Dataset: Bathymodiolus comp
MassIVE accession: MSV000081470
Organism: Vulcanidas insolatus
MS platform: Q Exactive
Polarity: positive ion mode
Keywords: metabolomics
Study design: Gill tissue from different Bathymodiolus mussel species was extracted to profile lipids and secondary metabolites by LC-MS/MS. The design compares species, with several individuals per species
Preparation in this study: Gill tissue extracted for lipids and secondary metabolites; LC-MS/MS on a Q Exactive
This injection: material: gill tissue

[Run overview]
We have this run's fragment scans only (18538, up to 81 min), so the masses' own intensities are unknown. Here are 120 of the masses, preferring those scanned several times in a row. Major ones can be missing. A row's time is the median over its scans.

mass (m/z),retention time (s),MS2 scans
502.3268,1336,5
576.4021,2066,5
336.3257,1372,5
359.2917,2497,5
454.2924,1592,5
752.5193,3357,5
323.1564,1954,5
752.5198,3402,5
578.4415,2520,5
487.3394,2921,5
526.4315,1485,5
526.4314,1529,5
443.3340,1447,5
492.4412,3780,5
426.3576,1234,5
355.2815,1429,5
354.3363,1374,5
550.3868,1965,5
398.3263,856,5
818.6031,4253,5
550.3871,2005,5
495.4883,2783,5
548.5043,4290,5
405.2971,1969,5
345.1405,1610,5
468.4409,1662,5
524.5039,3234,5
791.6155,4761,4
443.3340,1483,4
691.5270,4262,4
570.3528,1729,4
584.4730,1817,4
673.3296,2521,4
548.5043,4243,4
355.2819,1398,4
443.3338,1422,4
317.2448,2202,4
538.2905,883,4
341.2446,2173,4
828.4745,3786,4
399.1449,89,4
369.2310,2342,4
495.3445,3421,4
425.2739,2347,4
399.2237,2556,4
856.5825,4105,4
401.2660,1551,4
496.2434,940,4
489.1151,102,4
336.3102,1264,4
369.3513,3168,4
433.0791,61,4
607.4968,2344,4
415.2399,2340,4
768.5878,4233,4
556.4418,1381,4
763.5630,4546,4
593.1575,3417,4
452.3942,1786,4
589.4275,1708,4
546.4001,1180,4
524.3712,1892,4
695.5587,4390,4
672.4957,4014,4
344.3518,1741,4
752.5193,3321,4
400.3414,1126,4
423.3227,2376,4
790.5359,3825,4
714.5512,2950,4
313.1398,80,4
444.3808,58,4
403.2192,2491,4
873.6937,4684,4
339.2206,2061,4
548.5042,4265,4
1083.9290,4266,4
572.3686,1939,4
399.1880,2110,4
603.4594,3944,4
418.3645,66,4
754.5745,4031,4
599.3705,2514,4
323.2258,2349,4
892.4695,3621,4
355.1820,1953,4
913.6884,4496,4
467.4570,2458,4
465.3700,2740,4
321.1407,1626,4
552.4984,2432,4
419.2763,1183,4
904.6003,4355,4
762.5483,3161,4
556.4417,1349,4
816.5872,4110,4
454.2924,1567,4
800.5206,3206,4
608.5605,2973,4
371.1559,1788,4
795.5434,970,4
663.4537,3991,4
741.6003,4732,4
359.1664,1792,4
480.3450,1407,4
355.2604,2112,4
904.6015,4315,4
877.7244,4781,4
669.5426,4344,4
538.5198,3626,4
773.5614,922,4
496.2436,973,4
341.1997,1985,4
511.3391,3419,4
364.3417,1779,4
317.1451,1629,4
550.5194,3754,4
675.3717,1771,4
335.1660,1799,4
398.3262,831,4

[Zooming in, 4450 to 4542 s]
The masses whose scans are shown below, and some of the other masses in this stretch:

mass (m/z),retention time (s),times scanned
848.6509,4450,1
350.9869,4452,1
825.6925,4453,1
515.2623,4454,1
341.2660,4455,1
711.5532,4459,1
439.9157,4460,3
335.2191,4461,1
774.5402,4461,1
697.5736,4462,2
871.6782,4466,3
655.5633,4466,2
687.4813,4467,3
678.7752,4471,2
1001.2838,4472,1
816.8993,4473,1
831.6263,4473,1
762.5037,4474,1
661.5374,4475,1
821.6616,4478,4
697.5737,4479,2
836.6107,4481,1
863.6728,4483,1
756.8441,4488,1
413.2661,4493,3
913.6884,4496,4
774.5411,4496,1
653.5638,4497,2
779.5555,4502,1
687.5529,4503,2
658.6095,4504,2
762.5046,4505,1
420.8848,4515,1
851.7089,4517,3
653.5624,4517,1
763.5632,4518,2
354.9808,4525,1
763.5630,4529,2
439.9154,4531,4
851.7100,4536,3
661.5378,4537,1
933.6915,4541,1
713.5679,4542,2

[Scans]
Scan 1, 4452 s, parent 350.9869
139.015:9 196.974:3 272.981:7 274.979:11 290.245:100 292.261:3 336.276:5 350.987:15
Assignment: Tentative composition C9H18Cl3NaO4P+. The selected precursor is its M+2 isotope peak.

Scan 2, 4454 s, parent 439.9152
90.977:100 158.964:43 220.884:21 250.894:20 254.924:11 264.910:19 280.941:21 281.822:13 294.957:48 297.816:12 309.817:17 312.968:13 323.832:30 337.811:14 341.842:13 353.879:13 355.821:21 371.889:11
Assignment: Reads as inorganic or metal-containing ion.

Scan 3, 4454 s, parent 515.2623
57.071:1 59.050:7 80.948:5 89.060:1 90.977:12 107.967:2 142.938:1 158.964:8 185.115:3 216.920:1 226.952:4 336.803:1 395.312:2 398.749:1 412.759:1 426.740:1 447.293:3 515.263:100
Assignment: Small ions: 89.060 C4H9O2+. Formula: undetermined. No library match.

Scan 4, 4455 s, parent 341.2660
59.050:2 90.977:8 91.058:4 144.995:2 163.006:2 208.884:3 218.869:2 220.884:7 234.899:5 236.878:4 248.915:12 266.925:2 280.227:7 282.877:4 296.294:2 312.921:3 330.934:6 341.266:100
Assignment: Small ions: 59.050 C3H7O+. Formula: undetermined. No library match.

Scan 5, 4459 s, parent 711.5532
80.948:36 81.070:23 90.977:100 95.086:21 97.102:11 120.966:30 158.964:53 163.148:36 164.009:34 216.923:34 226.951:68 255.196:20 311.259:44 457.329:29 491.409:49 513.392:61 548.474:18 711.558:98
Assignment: Tentative composition C43H76NaO6+.
Annotated peaks: 711.558: precursor | 513.392: C31H54NaO4+ | 491.409: C29H56NaO4+ | 457.329: C27H46NaO4+ | 311.259: C19H35O3+ | 255.196: C15H27O3+ | 164.009: C6H5NaO4+• | 163.148: C12H19+ | 97.102: C7H13+ | 95.086: C7H11+ | 81.070: C6H9+

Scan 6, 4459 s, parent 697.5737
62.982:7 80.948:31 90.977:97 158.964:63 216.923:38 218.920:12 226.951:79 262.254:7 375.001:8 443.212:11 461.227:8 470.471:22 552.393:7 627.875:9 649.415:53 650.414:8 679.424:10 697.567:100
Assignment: Reads as inorganic or metal-containing ion.

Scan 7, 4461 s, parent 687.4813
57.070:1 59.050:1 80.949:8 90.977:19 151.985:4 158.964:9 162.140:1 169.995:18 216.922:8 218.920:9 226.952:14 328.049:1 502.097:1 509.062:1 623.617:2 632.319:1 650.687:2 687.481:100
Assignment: Small ions: 57.070 C4H9+. Formula: undetermined. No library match.

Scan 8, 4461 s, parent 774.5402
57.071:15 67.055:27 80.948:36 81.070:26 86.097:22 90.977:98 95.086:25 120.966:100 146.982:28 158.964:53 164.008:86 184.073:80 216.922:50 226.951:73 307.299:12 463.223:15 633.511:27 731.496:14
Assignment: Tentative composition C43H78NNaO7P+.

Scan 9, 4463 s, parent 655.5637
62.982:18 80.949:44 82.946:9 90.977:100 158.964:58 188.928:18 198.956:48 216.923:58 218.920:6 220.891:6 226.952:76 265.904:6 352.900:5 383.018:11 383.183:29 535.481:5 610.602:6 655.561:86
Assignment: Reads as inorganic or metal-containing ion.

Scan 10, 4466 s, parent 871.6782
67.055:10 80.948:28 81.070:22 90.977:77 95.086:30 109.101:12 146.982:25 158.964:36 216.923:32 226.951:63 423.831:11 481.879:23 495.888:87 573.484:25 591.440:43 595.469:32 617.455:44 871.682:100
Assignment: Tentative composition C55H92NaO6+. The call may need more than this one scan. Some main peaks are unassigned, so the spectrum may be mixed.

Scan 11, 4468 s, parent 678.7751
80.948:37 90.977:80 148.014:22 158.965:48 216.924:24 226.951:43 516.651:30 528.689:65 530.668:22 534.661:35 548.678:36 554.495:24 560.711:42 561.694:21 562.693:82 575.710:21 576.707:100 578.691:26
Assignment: Reads as inorganic or metal-containing ion.

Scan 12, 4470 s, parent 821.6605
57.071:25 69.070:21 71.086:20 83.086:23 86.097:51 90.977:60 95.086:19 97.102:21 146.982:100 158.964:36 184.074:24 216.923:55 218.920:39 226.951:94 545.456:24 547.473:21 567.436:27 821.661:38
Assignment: Small ions: 97.102 C7H13+, 95.086 C7H11+, 86.097 C5H12N+, 83.086 C6H11+, 71.086 C5H11+, 69.070 C5H9+. Formula: undetermined. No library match.

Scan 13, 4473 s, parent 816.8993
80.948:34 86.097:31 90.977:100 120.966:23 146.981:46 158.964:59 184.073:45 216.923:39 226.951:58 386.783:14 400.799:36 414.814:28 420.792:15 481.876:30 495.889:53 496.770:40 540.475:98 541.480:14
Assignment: Small ions: 86.097 C5H12N+. Formula: undetermined. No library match.

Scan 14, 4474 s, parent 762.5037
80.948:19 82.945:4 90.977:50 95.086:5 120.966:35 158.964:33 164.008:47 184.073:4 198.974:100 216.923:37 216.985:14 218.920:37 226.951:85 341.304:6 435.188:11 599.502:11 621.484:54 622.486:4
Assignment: Tentative composition C41H74NNaO8P+. Some main peaks are unassigned, so the spectrum may be mixed.

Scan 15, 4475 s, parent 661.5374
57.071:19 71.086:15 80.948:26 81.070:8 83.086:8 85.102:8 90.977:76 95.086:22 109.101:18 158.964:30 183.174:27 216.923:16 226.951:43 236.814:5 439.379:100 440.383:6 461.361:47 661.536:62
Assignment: C39H74NaO6+; most likely C39H74O6 as [M+Na]+. No structure assigned. Class: Glycerolipids.
Annotated peaks: 661.536: precursor | 461.361: C27H50NaO4+ | 183.174: C12H23O+ | 109.101: C8H13+ | 95.086: C7H11+ | 85.102: C6H13+ | 83.086: C6H11+ | 81.070: C6H9+ | 71.086: C5H11+ | 57.071: C4H9+

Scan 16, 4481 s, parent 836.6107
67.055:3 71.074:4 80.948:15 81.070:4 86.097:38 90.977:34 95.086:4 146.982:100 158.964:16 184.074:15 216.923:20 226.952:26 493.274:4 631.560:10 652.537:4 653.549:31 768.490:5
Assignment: C46H88NNaO8P+; most likely C46H88NO8P as [M+Na]+. No structure assigned. Class: Glycerophospholipids.
Annotated peaks: 146.982: C2H5NaO4P+ | 95.086: C7H11+ | 86.097: C5H12N+ | 81.070: C6H9+

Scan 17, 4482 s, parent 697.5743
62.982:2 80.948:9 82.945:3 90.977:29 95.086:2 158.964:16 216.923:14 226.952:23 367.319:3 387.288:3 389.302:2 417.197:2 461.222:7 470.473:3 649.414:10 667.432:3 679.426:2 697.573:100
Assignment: Reads as inorganic or metal-containing ion.

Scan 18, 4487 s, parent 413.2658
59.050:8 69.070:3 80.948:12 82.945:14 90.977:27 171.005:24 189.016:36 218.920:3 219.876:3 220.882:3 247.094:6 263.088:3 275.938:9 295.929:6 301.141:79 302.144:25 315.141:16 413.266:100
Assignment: The ion is C24H38NaO4+.

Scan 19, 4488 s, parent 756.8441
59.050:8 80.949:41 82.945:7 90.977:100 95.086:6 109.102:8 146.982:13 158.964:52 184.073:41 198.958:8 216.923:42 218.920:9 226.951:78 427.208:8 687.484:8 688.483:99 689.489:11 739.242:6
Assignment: Small ions: 109.102 C8H13+, 95.086 C7H11+. Formula: undetermined. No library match.

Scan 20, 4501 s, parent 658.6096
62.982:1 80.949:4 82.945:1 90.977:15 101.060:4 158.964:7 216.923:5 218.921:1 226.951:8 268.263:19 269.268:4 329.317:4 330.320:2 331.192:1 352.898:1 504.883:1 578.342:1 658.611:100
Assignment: Reads as inorganic or metal-containing ion.

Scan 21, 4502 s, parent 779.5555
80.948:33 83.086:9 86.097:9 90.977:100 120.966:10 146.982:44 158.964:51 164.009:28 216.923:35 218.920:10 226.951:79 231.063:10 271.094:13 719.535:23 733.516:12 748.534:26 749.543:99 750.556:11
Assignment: Mass differences fit C2H6O to 733.516, C2H4O2 to 719.535. Small ions: 86.097 C5H12N+. Formula: undetermined. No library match.

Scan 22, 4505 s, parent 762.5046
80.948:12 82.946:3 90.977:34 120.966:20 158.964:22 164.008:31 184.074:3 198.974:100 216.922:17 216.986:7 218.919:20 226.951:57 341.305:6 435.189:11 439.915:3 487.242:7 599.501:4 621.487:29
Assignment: Tentative composition C41H74NNaO8P+.

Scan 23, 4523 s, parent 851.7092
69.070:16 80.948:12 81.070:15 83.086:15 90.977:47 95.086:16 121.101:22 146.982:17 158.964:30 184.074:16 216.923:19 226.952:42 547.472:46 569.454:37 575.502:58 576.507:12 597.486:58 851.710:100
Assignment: C53H96NaO6+; most likely C53H96O6 as [M+Na]+. No structure assigned. Class: Glycerolipids.
Annotated peaks: 851.710: precursor | 597.486: C37H66NaO4+ | 575.502: C35H68NaO4+ | 569.454: C35H62NaO4+ | 547.472: C33H64NaO4+ | 121.101: C9H13+ | 95.086: C7H11+ | 83.086: C6H11+ | 81.070: C6H9+ | 69.070: C5H9+

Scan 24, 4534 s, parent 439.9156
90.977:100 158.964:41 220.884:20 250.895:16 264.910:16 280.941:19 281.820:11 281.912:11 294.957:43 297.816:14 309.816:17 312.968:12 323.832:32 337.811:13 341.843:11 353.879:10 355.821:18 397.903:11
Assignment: Reads as inorganic or metal-containing ion.

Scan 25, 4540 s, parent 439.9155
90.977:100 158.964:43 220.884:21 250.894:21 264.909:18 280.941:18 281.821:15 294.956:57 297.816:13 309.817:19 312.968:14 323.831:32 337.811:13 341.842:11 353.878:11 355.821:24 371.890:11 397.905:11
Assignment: Reads as inorganic or metal-containing ion.

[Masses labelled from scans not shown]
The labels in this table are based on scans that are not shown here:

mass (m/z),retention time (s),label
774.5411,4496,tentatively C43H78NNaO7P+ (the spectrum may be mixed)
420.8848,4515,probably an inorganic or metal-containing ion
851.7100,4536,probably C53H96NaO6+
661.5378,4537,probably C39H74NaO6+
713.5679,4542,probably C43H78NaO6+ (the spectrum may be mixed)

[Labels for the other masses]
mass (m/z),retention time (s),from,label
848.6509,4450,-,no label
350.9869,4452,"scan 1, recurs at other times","perhaps an isotope peak of C9H18Cl3NaO4P+ (perhaps background, or a peak's tail)"
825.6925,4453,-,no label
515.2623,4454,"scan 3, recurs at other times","no label (perhaps background, or a peak's tail)"
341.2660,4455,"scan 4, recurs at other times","no label (perhaps background, or a peak's tail)"
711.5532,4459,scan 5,tentatively C43H76NaO6+
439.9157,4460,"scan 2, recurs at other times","probably an inorganic or metal-containing ion (perhaps background, or a peak's tail)"
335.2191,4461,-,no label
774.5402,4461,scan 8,tentatively C43H78NNaO7P+
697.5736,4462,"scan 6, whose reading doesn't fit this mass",no label
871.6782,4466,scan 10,tentatively C55H92NaO6+ (the spectrum may be mixed)
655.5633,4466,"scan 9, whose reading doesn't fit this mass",no label
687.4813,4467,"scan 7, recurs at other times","no label (perhaps background, or a peak's tail)"
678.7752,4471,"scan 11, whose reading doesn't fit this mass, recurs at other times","no label (perhaps background, or a peak's tail)"
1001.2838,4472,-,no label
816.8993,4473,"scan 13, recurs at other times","no label (perhaps background, or a peak's tail)"
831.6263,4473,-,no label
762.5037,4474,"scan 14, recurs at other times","tentatively C41H74NNaO8P+ (the spectrum may be mixed) (perhaps background, or a peak's tail)"
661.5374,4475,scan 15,probably C39H74O6 [M+Na]+
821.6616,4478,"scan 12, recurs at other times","no label (perhaps background, or a peak's tail)"
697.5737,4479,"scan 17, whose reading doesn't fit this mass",no label
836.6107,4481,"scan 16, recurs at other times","probably C46H88NO8P [M+Na]+ (perhaps background, or a peak's tail)"
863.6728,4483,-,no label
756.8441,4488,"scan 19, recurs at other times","no label (perhaps background, or a peak's tail)"
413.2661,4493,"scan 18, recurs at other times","probably C24H38NaO4+ (perhaps background, or a peak's tail)"
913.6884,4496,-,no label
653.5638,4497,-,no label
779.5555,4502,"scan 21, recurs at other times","no label (perhaps background, or a peak's tail)"
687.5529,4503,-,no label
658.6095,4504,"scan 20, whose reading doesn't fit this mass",no label
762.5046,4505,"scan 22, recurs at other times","tentatively C41H74NNaO8P+ (perhaps background, or a peak's tail)"
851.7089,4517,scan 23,probably C53H96O6 [M+Na]+
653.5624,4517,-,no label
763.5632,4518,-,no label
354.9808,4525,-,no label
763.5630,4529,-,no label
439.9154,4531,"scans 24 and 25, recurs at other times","probably an inorganic or metal-containing ion (perhaps background, or a peak's tail)"
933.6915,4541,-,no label